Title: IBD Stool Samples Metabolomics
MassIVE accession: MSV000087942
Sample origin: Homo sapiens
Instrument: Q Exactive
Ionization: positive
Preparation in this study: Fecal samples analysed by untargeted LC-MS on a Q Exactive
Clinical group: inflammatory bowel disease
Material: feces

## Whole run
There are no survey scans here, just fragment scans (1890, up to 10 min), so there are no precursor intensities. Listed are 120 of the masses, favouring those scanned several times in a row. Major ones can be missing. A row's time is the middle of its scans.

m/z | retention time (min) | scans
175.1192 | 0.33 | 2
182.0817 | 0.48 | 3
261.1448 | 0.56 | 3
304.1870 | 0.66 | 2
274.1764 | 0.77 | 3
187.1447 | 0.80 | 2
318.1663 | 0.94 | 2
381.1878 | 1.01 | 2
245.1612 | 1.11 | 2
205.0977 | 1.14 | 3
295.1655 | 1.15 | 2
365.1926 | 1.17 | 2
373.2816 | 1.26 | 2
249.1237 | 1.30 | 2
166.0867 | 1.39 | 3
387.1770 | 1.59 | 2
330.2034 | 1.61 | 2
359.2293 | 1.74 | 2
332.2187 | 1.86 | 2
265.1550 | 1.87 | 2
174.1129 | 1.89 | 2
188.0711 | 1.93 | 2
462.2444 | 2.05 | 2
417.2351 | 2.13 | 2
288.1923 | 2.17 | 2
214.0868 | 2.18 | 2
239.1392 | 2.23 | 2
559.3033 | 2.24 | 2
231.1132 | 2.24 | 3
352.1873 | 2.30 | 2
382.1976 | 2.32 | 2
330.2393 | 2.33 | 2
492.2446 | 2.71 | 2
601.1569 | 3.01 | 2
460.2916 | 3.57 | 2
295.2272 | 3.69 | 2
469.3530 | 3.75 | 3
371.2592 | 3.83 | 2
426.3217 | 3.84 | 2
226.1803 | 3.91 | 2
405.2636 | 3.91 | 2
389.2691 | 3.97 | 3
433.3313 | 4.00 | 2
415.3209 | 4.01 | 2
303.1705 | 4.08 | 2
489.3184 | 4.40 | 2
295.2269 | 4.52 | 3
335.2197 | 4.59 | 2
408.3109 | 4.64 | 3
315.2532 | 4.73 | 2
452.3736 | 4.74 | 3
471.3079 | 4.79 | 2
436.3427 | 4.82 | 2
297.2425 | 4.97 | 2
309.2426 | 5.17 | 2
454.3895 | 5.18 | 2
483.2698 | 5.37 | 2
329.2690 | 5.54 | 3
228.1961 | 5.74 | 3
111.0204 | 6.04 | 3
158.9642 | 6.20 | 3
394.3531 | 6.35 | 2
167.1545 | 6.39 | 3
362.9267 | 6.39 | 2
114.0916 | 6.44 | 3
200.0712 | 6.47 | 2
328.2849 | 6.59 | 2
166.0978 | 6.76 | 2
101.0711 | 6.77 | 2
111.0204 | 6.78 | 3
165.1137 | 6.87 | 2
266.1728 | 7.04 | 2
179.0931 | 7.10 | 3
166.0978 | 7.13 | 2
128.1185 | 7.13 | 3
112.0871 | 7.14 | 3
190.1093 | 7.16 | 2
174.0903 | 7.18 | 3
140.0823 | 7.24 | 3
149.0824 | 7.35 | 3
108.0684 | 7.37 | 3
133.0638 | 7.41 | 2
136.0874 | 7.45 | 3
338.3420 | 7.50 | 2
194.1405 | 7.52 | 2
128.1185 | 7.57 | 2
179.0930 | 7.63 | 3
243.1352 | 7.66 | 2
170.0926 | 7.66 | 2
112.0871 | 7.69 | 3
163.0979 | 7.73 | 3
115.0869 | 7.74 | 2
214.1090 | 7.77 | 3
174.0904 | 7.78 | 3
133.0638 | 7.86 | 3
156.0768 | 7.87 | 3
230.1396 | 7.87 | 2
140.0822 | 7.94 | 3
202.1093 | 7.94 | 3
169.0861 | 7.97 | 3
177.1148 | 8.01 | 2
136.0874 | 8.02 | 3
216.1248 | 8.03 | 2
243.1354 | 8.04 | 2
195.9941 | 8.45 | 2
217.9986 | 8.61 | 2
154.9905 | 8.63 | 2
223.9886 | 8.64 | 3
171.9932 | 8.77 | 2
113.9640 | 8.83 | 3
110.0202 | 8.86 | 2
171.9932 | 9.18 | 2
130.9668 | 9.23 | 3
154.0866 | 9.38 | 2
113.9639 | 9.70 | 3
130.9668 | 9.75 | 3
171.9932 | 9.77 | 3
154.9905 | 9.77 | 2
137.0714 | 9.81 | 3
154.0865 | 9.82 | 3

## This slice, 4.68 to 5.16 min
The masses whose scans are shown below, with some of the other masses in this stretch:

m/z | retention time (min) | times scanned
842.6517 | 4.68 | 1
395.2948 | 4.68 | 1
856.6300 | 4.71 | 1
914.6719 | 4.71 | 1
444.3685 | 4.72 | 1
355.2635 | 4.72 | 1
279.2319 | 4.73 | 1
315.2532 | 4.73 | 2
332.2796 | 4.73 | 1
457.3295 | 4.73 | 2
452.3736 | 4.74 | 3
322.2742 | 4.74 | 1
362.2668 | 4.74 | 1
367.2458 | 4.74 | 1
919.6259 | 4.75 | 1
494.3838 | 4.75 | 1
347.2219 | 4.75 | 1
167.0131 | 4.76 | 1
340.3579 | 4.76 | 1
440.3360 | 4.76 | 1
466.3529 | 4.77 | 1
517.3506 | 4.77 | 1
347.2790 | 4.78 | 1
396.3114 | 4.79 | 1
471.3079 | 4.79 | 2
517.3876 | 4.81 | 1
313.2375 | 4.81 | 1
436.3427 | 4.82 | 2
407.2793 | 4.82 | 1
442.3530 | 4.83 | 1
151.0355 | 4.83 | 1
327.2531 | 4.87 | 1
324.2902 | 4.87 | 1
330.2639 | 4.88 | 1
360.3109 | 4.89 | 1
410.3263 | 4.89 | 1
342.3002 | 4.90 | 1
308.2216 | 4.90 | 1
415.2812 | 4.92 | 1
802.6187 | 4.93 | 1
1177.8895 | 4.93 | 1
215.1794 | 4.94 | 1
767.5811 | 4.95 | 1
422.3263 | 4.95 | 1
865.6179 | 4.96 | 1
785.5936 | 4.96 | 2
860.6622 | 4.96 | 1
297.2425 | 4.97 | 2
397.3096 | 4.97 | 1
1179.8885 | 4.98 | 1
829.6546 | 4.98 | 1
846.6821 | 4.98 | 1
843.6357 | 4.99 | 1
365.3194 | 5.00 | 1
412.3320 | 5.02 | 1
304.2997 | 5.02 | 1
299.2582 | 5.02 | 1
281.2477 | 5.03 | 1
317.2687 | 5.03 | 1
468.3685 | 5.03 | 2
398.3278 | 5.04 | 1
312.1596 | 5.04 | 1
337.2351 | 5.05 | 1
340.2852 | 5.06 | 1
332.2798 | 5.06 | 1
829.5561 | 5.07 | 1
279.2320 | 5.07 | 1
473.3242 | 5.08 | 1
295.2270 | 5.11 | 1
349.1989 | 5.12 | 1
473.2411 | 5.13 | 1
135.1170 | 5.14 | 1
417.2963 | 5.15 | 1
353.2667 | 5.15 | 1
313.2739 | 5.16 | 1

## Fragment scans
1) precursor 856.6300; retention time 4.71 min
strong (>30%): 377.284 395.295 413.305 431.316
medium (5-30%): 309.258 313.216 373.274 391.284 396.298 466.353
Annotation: No formula scored well. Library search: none.

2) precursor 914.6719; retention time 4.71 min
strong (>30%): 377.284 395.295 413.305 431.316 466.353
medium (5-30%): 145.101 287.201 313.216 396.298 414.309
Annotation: Tentative composition C54H92NO10+. This ion alone may not settle the call.
Peak assignments: 145.101 C11H13+; 287.201 C19H27O2+; 313.216 C21H29O2+; 377.284 C27H37O+; 395.295 C27H39O2+; 413.305 C27H41O3+; 431.316 C27H43O4+; 466.353 C27H48NO5+

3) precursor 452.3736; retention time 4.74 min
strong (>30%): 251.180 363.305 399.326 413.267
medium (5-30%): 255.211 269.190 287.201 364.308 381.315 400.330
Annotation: The ion is C27H50NO4+. A better scan would help confirm this. Some main peaks are unassigned, so the spectrum may be mixed.

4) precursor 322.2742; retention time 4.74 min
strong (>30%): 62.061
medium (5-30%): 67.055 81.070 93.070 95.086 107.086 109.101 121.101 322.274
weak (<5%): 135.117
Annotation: A weak lead: NAE 18:3, C20H35NO2, [M+H]+.
Peak assignments: 62.061 C2H8NO+; 67.055 C5H7+; 81.070 C6H9+; 93.070 C7H9+; 95.086 C7H11+; 107.086 C8H11+; 109.101 C8H13+; 121.101 C9H13+; 135.117 C10H15+; 322.274 C20H36NO2+ (precursor)

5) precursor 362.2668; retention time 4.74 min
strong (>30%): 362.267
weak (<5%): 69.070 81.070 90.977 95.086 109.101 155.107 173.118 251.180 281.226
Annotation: Small ions: 173.118 C9H17O3+, 155.107 C9H15O2+, 109.101 C8H13+, 95.086 C7H11+, 81.070 C6H9+, 69.070 C5H9+. No formula scored well. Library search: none.

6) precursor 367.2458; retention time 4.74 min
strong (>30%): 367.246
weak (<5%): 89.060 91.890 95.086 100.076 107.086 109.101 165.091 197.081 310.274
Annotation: Tentative composition C19H36NaO5+. A better scan would help confirm this.

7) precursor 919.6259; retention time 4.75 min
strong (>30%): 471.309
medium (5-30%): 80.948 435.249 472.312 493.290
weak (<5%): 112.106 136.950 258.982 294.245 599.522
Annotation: Likely formula C27H44O5 ([2M+Na]+, ion C54H88NaO10+). This ion alone may not settle the call.
Peak assignments: 471.309 C27H44NaO5+; 493.290 C38H37+

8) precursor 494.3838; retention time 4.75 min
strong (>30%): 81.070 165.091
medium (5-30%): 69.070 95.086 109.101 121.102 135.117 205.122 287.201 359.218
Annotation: Tentative composition C29H52NO5+.
Peak assignments: 69.070 C5H9+; 81.070 C6H9+; 95.086 C7H11+; 109.101 C8H13+; 121.102 C9H13+; 135.117 C10H15+; 165.091 C10H13O2+; 205.122 C13H17O2+

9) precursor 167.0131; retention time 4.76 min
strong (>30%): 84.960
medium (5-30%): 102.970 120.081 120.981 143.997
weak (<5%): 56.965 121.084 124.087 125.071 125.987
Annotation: Reads as calcium adduct ion (CaC5H7N2O2+).

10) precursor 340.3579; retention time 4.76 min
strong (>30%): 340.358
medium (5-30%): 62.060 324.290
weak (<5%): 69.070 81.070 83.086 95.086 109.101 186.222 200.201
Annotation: Tentative composition C22H46NO+.
Peak assignments: 62.060 C2H8NO+; 69.070 C5H9+; 81.070 C6H9+; 83.086 C6H11+; 95.086 C7H11+; 109.101 C8H13+; 186.222 C12H28N+; 200.201 C12H26NO+; 340.358 C22H46NO+ (precursor)

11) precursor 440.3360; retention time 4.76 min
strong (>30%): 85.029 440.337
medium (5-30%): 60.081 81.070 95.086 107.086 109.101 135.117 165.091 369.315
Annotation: Level 3: CAR 18:2;O | C25H45NO5 | [M+H]+. Only the carbons, unsaturation and extra oxygens of the chain are known.
Peak assignments: 60.081 C3H10N+; 81.070 C6H9+; 85.029 C4H5O2+; 95.086 C7H11+; 107.086 C8H11+; 109.101 C8H13+; 135.117 C10H15+; 165.091 C10H13O2+; 440.337 C25H46NO5+ (precursor)

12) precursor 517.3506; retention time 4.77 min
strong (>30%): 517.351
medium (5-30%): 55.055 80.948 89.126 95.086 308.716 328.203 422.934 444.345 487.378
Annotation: Tentative composition C29H50NaO6+. This ion alone may not settle the call.

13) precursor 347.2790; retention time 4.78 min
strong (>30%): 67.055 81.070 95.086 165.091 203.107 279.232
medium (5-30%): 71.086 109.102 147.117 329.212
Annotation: Small ions: 147.117 C11H15+, 109.102 C8H13+, 95.086 C7H11+, 81.070 C6H9+, 71.086 C5H11+, 67.055 C5H7+. No formula scored well. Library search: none.

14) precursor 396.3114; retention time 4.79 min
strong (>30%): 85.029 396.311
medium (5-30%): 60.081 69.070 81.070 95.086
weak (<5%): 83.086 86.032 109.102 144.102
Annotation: Lipid: CAR 16:2 (C23H41NO4, [M+H]+). Double-bond position and branching are not determined.
Peak assignments: 60.081 C3H10N+; 69.070 C5H9+; 81.070 C6H9+; 85.029 C4H5O2+; 95.086 C7H11+; 396.311 C23H42NO4+ (precursor)

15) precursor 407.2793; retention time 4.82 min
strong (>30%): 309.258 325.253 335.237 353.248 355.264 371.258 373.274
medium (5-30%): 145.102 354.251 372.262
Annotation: The ion is C24H39O5+. Likely class: Steroids and steroid derivatives.
Peak assignments: 145.102 C11H13+; 309.258 C23H33+; 325.253 C23H33O+; 335.237 C24H31O+; 353.248 C24H33O2+ (3 H2O lost); 371.258 C24H35O3+ (2 H2O lost)

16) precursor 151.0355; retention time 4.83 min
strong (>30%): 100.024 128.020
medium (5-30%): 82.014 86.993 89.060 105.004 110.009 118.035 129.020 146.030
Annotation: Reads as magnesium adduct ion (MgC5H7N2O2+).

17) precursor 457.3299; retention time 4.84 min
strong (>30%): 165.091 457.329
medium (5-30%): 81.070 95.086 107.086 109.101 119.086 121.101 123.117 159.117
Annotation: Small ions: 159.117 C12H15+, 123.117 C9H15+, 121.101 C9H13+, 119.086 C9H11+, 109.101 C8H13+, 107.086 C8H11+, 95.086 C7H11+, 81.070 C6H9+. No formula scored well. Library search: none.

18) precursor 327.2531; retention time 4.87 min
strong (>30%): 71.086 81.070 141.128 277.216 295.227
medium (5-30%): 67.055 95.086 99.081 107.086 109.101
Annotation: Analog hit: FA 18:1;O methyl ester | [M+H-H2O]+ | delta +31.9898 | +O2. Ion formula C19H35O4+. The scaffold is a hypothesis.
Peak assignments: 67.055 C5H7+; 71.086 C5H11+; 81.070 C6H9+; 95.086 C7H11+; 107.086 C8H11+; 109.101 C8H13+; 277.216 C18H29O2+; 295.227 C18H31O3+ (CH4O lost)

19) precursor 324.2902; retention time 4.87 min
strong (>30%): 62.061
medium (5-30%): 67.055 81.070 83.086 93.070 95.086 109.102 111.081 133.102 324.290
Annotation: The ion is C20H38NO2+. Likely class: Organonitrogen compounds.
Peak assignments: 62.061 C2H8NO+; 67.055 C5H7+; 81.070 C6H9+; 83.086 C6H11+; 93.070 C7H9+; 95.086 C7H11+; 109.102 C8H13+; 111.081 C7H11O+; 133.102 C10H13+; 324.290 C20H38NO2+ (precursor)

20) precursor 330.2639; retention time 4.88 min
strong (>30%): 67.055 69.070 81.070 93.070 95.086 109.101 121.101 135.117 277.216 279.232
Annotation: Likely formula C18H32O4 ([M+NH4]+, ion C18H36NO4+). Likely class: Fatty Acyls.
Peak assignments: 67.055 C5H7+; 69.070 C5H9+; 81.070 C6H9+; 93.070 C7H9+; 95.086 C7H11+; 109.101 C8H13+; 121.101 C9H13+; 135.117 C10H15+; 277.216 C18H29O2+ (2 H2O + NH3 lost)

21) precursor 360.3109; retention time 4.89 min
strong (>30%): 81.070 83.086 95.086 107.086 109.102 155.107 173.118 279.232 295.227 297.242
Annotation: Likely formula C20H38O4 ([M+NH4]+, ion C20H42NO4+).
Peak assignments: 81.070 C6H9+; 83.086 C6H11+; 95.086 C7H11+; 107.086 C8H11+; 109.102 C8H13+; 155.107 C9H15O2+; 173.118 C9H17O3+; 279.232 C18H31O2+; 297.242 C18H33O3+

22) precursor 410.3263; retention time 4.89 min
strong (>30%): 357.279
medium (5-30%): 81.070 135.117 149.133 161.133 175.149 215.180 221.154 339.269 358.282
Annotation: C24H40O4, seen as [M+NH4]+. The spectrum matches Deoxycholic acid, CC(CCC(=O)O)C1CCC2C3CCC4CC(O)CCC4(C)C3CC(O)C12C (MSI level 2). Alternative with the same formula: ChenoDeoxyCholic acid (CC(CCC(=O)O)C1CCC2C3C(O)CC4CC(O)CCC4(C)C3CCC12C).
Peak assignments: 81.070 C6H9+; 135.117 C10H15+; 149.133 C11H17+; 161.133 C12H17+; 175.149 C13H19+; 215.180 C16H23+; 221.154 C14H21O2+; 339.269 C24H35O+; 357.279 C24H37O2+ (2 H2O + NH3 lost)

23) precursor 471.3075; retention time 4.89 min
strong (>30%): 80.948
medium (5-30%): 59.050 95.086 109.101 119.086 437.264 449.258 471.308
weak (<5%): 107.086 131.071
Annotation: Elutes with scan 7, and together they fit one molecule, C27H44O5, as [2M+Na]+ there and [M+Na]+ here. The ion is then C27H44NaO5+.

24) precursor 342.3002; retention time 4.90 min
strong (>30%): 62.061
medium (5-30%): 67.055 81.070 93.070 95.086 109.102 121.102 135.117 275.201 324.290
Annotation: Likely formula C20H39NO3 ([M+H]+, ion C20H40NO3+).
Peak assignments: 62.061 C2H8NO+; 67.055 C5H7+; 81.070 C6H9+; 93.070 C7H9+; 95.086 C7H11+; 109.102 C8H13+; 121.102 C9H13+; 135.117 C10H15+; 324.290 C20H38NO2+ (H2O lost)

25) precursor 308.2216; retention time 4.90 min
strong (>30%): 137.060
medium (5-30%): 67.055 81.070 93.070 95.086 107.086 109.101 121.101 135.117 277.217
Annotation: Tentative composition C18H30NO3+.
Candidates for C18H26O3 [M+NH4]+, with the chance of each: 1-(4-hydroxy-3-methoxyphenyl)undec-8-en-3-one, CCC=CCCCCC(=O)CCc1ccc(O)c(OC)c1, p=0.07; 1-(4-hydroxy-3-methoxyphenyl)-9-methyldec-7-en-3-one, COc1cc(CCC(=O)CCCC=CC(C)C)ccc1O, p=0.07; something else, p=0.86
Peak assignments: 67.055 C5H7+; 81.070 C6H9+; 93.070 C7H9+; 95.086 C7H11+; 107.086 C8H11+; 109.101 C8H13+; 121.101 C9H13+; 135.117 C10H15+; 137.060 C8H9O2+

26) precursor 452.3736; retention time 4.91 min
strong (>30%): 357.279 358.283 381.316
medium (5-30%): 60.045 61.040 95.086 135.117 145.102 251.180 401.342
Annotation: Tentative composition C27H50NO4+.
Peak assignments: 95.086 C7H11+; 135.117 C10H15+; 145.102 C11H13+; 357.279 C24H37O2+; 381.316 C27H41O+

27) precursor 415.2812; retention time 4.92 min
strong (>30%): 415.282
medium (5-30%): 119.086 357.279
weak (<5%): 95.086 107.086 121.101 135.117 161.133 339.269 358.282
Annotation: Elutes with scan 22, and together they fit one molecule, C24H40O4, as [M+NH4]+ there and [M+Na]+ here. [M+Na]+ of C24H40O4; best candidate, uncertain: Deoxycholic acid, CC(CCC(=O)O)C1CCC2C3CCC4CC(O)CCC4(C)C3CC(O)C12C.
Candidates for C24H40O4 [M+Na]+, with the chance of each: Deoxycholic acid, CC(CCC(=O)O)C1CCC2C3CCC4CC(O)CCC4(C)C3CC(O)C12C, p=0.62; something else, p=0.38
Peak assignments: 95.086 C7H11+; 107.086 C8H11+; 119.086 C9H11+; 121.101 C9H13+; 135.117 C10H15+; 161.133 C12H17+; 339.269 C24H35O+; 357.279 C24H37O2+; 415.282 C24H40NaO4+ (precursor)

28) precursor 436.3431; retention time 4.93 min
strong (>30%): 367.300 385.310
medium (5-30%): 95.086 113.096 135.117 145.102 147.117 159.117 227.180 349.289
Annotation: Tentative composition C26H46NO4+.

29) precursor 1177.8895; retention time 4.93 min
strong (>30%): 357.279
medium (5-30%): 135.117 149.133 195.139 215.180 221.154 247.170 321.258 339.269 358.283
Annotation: Small ions: 149.133 C11H17+, 135.117 C10H15+. No formula scored well. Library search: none.

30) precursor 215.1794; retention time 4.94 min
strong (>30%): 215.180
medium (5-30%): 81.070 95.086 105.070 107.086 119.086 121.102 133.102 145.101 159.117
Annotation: Losses from the precursor: C4H8 to 159.117. Small ions: 159.117 C12H15+, 145.101 C11H13+, 133.102 C10H13+, 121.102 C9H13+, 119.086 C9H11+, 107.086 C8H11+, 105.070 C8H9+, 95.086 C7H11+, 81.070 C6H9+. No formula scored well. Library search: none.

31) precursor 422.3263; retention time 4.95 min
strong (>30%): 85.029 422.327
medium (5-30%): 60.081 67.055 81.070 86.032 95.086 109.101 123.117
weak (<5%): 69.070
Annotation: acylcarnitine; CAR 18:3; C25H43NO4; [M+H]+.
Peak assignments: 60.081 C3H10N+; 67.055 C5H7+; 69.070 C5H9+; 81.070 C6H9+; 85.029 C4H5O2+; 95.086 C7H11+; 109.101 C8H13+; 123.117 C9H15+; 422.327 C25H44NO4+ (precursor)

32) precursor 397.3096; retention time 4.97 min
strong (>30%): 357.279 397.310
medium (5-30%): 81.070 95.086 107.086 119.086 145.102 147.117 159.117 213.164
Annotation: The ion is C27H41O2+. Likely class: Steroids and steroid derivatives.
Candidates, with the chance of each: 3beta,7alpha-Dihydroxy-5-cholestenoate, CC(CCCC(C)C1CCC2C3C(O)C=C4CC(O)CCC4(C)C3CCC12C)C(=O)O as [M+H-2H2O]+, p=0.22; CC(CCCC(C)C1CCC2C3C=CC4=CC(O)CCC4(C)C3CCC12C)C(=O)O as [M+H-H2O]+, p=0.04; 3beta,4beta-dihydroxycholest-5-en-26-oate, CC(CCCC(C)C1CCC2C3CC=C4C(O)C(O)CCC4(C)C3CCC12C)C(=O)O as [M+H-2H2O]+, p=0.04; something else, p=0.70
Peak assignments: 81.070 C6H9+; 95.086 C7H11+; 107.086 C8H11+; 119.086 C9H11+; 145.102 C11H13+; 147.117 C11H15+; 159.117 C12H15+; 213.164 C16H21+; 357.279 C24H37O2+ (C3H4 lost); 397.310 C27H41O2+ (precursor)

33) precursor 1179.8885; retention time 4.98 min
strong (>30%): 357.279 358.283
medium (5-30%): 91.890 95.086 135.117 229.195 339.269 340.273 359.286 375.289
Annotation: Small ions: 135.117 C10H15+, 95.086 C7H11+. No formula scored well. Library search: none.

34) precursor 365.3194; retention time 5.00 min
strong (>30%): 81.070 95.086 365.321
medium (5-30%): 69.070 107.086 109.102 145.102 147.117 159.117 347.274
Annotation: The ion is C27H41+. Likely class: Steroids and steroid derivatives.
Candidates for C27H44O2 [M+H-2H2O]+, with the chance of each: CC(C)=CCCC(C)C1CCC2C3C(O)C=C4CC(O)CCC4(C)C3CCC12C, p=0.09; cholesta-5,7-dien-3beta,25-diol, CC(CCCC(C)(C)O)C1CCC2C3=CC=C4CC(O)CCC4(C)C3CCC21C, p=0.04; something else, p=0.87
Peak assignments: 69.070 C5H9+; 81.070 C6H9+; 95.086 C7H11+; 107.086 C8H11+; 109.102 C8H13+; 145.102 C11H13+; 147.117 C11H15+; 159.117 C12H15+; 365.321 C27H41+ (precursor)

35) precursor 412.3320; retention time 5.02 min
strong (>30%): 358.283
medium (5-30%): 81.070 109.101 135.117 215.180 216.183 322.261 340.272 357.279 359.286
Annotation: Small ions: 135.117 C10H15+, 109.101 C8H13+, 81.070 C6H9+. No formula scored well. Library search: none.

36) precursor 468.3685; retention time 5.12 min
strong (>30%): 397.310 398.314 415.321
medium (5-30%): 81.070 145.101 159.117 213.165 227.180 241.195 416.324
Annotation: Likely trihydroxycholestanoic acid, CC(CCCC(C)C1CCC2C3C(O)CC4CC(O)CCC4(C)C3CC(O)C12C)C(=O)O (C27H46O5, [M+NH4]+). Likely class: Steroids and steroid derivatives.
Candidates for C27H46O5 [M+NH4]+, with the chance of each: trihydroxycholestanoic acid, CC(CCCC(C)C1CCC2C3C(O)CC4CC(O)CCC4(C)C3CC(O)C12C)C(=O)O, p=0.77; CC(CCCC(C)C1CC(O)C2C3C(O)CC4CC(O)CCC4(C)C3CCC12C)C(=O)O, p=0.03; something else, p=0.20
Peak assignments: 81.070 C6H9+; 145.101 C11H13+; 159.117 C12H15+; 213.165 C16H21+; 227.180 C17H23+; 241.195 C18H25+; 397.310 C27H41O2+; 415.321 C27H43O3+ (2 H2O + NH3 lost)

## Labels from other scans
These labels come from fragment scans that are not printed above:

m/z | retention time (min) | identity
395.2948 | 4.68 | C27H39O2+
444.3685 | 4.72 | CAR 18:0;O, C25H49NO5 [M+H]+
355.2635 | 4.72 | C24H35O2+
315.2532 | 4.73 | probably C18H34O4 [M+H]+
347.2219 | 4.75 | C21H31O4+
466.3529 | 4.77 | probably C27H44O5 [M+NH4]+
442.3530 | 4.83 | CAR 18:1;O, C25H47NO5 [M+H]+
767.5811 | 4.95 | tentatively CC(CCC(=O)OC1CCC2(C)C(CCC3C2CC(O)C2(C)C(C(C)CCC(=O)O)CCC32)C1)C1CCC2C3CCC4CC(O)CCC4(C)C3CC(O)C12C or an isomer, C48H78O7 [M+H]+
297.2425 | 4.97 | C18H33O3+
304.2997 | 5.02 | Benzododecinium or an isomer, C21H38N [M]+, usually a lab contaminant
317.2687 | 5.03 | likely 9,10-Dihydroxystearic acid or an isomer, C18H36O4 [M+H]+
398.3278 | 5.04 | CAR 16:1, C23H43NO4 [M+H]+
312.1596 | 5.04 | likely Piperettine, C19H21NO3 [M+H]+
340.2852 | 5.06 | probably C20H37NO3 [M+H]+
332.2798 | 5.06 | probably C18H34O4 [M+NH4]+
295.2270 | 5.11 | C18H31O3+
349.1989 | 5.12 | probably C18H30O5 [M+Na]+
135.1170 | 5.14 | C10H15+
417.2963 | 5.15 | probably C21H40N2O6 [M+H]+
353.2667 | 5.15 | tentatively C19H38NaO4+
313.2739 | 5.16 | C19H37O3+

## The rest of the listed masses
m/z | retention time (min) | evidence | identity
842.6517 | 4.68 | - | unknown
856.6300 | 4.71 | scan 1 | unknown
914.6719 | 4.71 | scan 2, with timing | probably [2M+NH4]+ of the molecule that gives 466.3529 (C27H44O5)
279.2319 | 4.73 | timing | probably [M+H-2H2O]+ of the molecule that gives 315.2532 (C18H34O4)
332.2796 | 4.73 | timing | probably [M+NH4]+ of the molecule that gives 315.2532 (C18H34O4)
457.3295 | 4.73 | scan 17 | unknown
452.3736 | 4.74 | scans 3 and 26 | probably C27H50NO4+ (the spectrum may be mixed)
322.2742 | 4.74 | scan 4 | tentatively NAE 18:3, C20H35NO2 [M+H]+
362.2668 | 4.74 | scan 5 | unknown
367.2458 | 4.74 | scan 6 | tentatively C19H36NaO5+
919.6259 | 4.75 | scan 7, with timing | probably [2M+Na]+ of the molecule that gives 466.3529 (C27H44O5)
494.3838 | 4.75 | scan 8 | tentatively C29H52NO5+
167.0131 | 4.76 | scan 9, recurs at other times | probably a calcium adduct ion (perhaps background, or a peak's tail)
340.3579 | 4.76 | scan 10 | tentatively C22H46NO+
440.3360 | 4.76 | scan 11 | CAR 18:2;O, C25H45NO5 [M+H]+
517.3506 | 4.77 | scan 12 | tentatively C29H50NaO6+
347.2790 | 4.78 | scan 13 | unknown
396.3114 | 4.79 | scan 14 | CAR 16:2, C23H41NO4 [M+H]+
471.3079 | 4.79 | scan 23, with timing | probably [M+Na]+ of the molecule that gives 466.3529 (C27H44O5)
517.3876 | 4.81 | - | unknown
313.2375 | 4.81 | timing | probably [M+H]+ of the molecule that gives 330.2639 (C18H32O4)
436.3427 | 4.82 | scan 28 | tentatively C26H46NO4+
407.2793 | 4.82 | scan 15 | C24H39O5+
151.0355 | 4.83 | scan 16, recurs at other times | probably a magnesium adduct ion (perhaps background, or a peak's tail)
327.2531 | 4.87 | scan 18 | C19H35O4+
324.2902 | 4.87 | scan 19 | C20H38NO2+
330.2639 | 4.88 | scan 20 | probably C18H32O4 [M+NH4]+
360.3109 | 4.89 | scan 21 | probably C20H38O4 [M+NH4]+
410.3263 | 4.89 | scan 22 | putatively Deoxycholic acid or an isomer, C24H40O4 [M+NH4]+
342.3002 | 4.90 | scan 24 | probably C20H39NO3 [M+H]+
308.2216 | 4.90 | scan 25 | tentatively C18H30NO3+
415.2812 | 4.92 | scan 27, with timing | probably [M+Na]+ of the molecule that gives 410.3263 (putatively Deoxycholic acid or an isomer)
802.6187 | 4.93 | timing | probably [2M+NH4]+ of the molecule that gives 410.3263 (putatively Deoxycholic acid or an isomer)
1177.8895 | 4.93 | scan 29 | unknown
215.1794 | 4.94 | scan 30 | unknown
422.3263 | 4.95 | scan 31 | CAR 18:3, C25H43NO4 [M+H]+
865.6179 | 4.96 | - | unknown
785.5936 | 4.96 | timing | probably [2M+H]+ of the molecule that gives 410.3263 (putatively Deoxycholic acid or an isomer)
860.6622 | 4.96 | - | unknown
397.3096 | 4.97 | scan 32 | C27H41O2+
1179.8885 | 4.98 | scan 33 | unknown
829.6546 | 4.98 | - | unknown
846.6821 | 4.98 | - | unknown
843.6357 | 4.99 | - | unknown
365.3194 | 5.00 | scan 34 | C27H41+
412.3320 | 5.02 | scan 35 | unknown
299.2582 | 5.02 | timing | probably [M+H-H2O]+ of the molecule that gives 317.2687 (likely 9,10-Dihydroxystearic acid or an isomer)
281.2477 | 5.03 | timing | probably [M+H-2H2O]+ of the molecule that gives 317.2687 (likely 9,10-Dihydroxystearic acid or an isomer)
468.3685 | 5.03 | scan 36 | likely trihydroxycholestanoic acid, C27H46O5 [M+NH4]+
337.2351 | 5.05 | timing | probably [M+Na]+ of the molecule that gives 332.2798 (C18H34O4)
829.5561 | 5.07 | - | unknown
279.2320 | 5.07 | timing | probably [M+H-2H2O]+ of the molecule that gives 332.2798 (C18H34O4)
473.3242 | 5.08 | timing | probably [M+Na]+ of the molecule that gives 468.3685 (likely trihydroxycholestanoic acid)
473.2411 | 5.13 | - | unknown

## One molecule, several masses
- At 4.73 min, 3 masses probably come from one molecule, C18H34O4: 315.2532 [M+H]+, 332.2796 [M+NH4]+ and 279.2319 [M+H-2H2O]+.
- At 4.77 min, 4 masses probably come from one molecule, C27H44O5: 466.3529 [M+NH4]+, 471.3079 [M+Na]+, 919.6259 [2M+Na]+ and 914.6719 [2M+NH4]+.
- At 4.88 min, 2 masses probably come from one molecule, C18H32O4: 330.2639 [M+NH4]+ and 313.2375 [M+H]+.
- At 4.89 min, 4 masses probably come from one molecule, putatively Deoxycholic acid or an isomer (C24H40O4): 410.3263 [M+NH4]+, 415.2812 [M+Na]+, 785.5936 [2M+H]+ and 802.6187 [2M+NH4]+.
- At 5.03 min, 3 masses probably come from one molecule, likely 9,10-Dihydroxystearic acid or an isomer (C18H36O4): 317.2687 [M+H]+, 299.2582 [M+H-H2O]+ and 281.2477 [M+H-2H2O]+.
- At 5.03 min, 2 masses probably come from one molecule, likely trihydroxycholestanoic acid (C27H46O5): 468.3685 [M+NH4]+ and 473.3242 [M+Na]+.
- At 5.06 min, 3 masses probably come from one molecule, C18H34O4: 332.2798 [M+NH4]+, 337.2351 [M+Na]+ and 279.2320 [M+H-2H2O]+.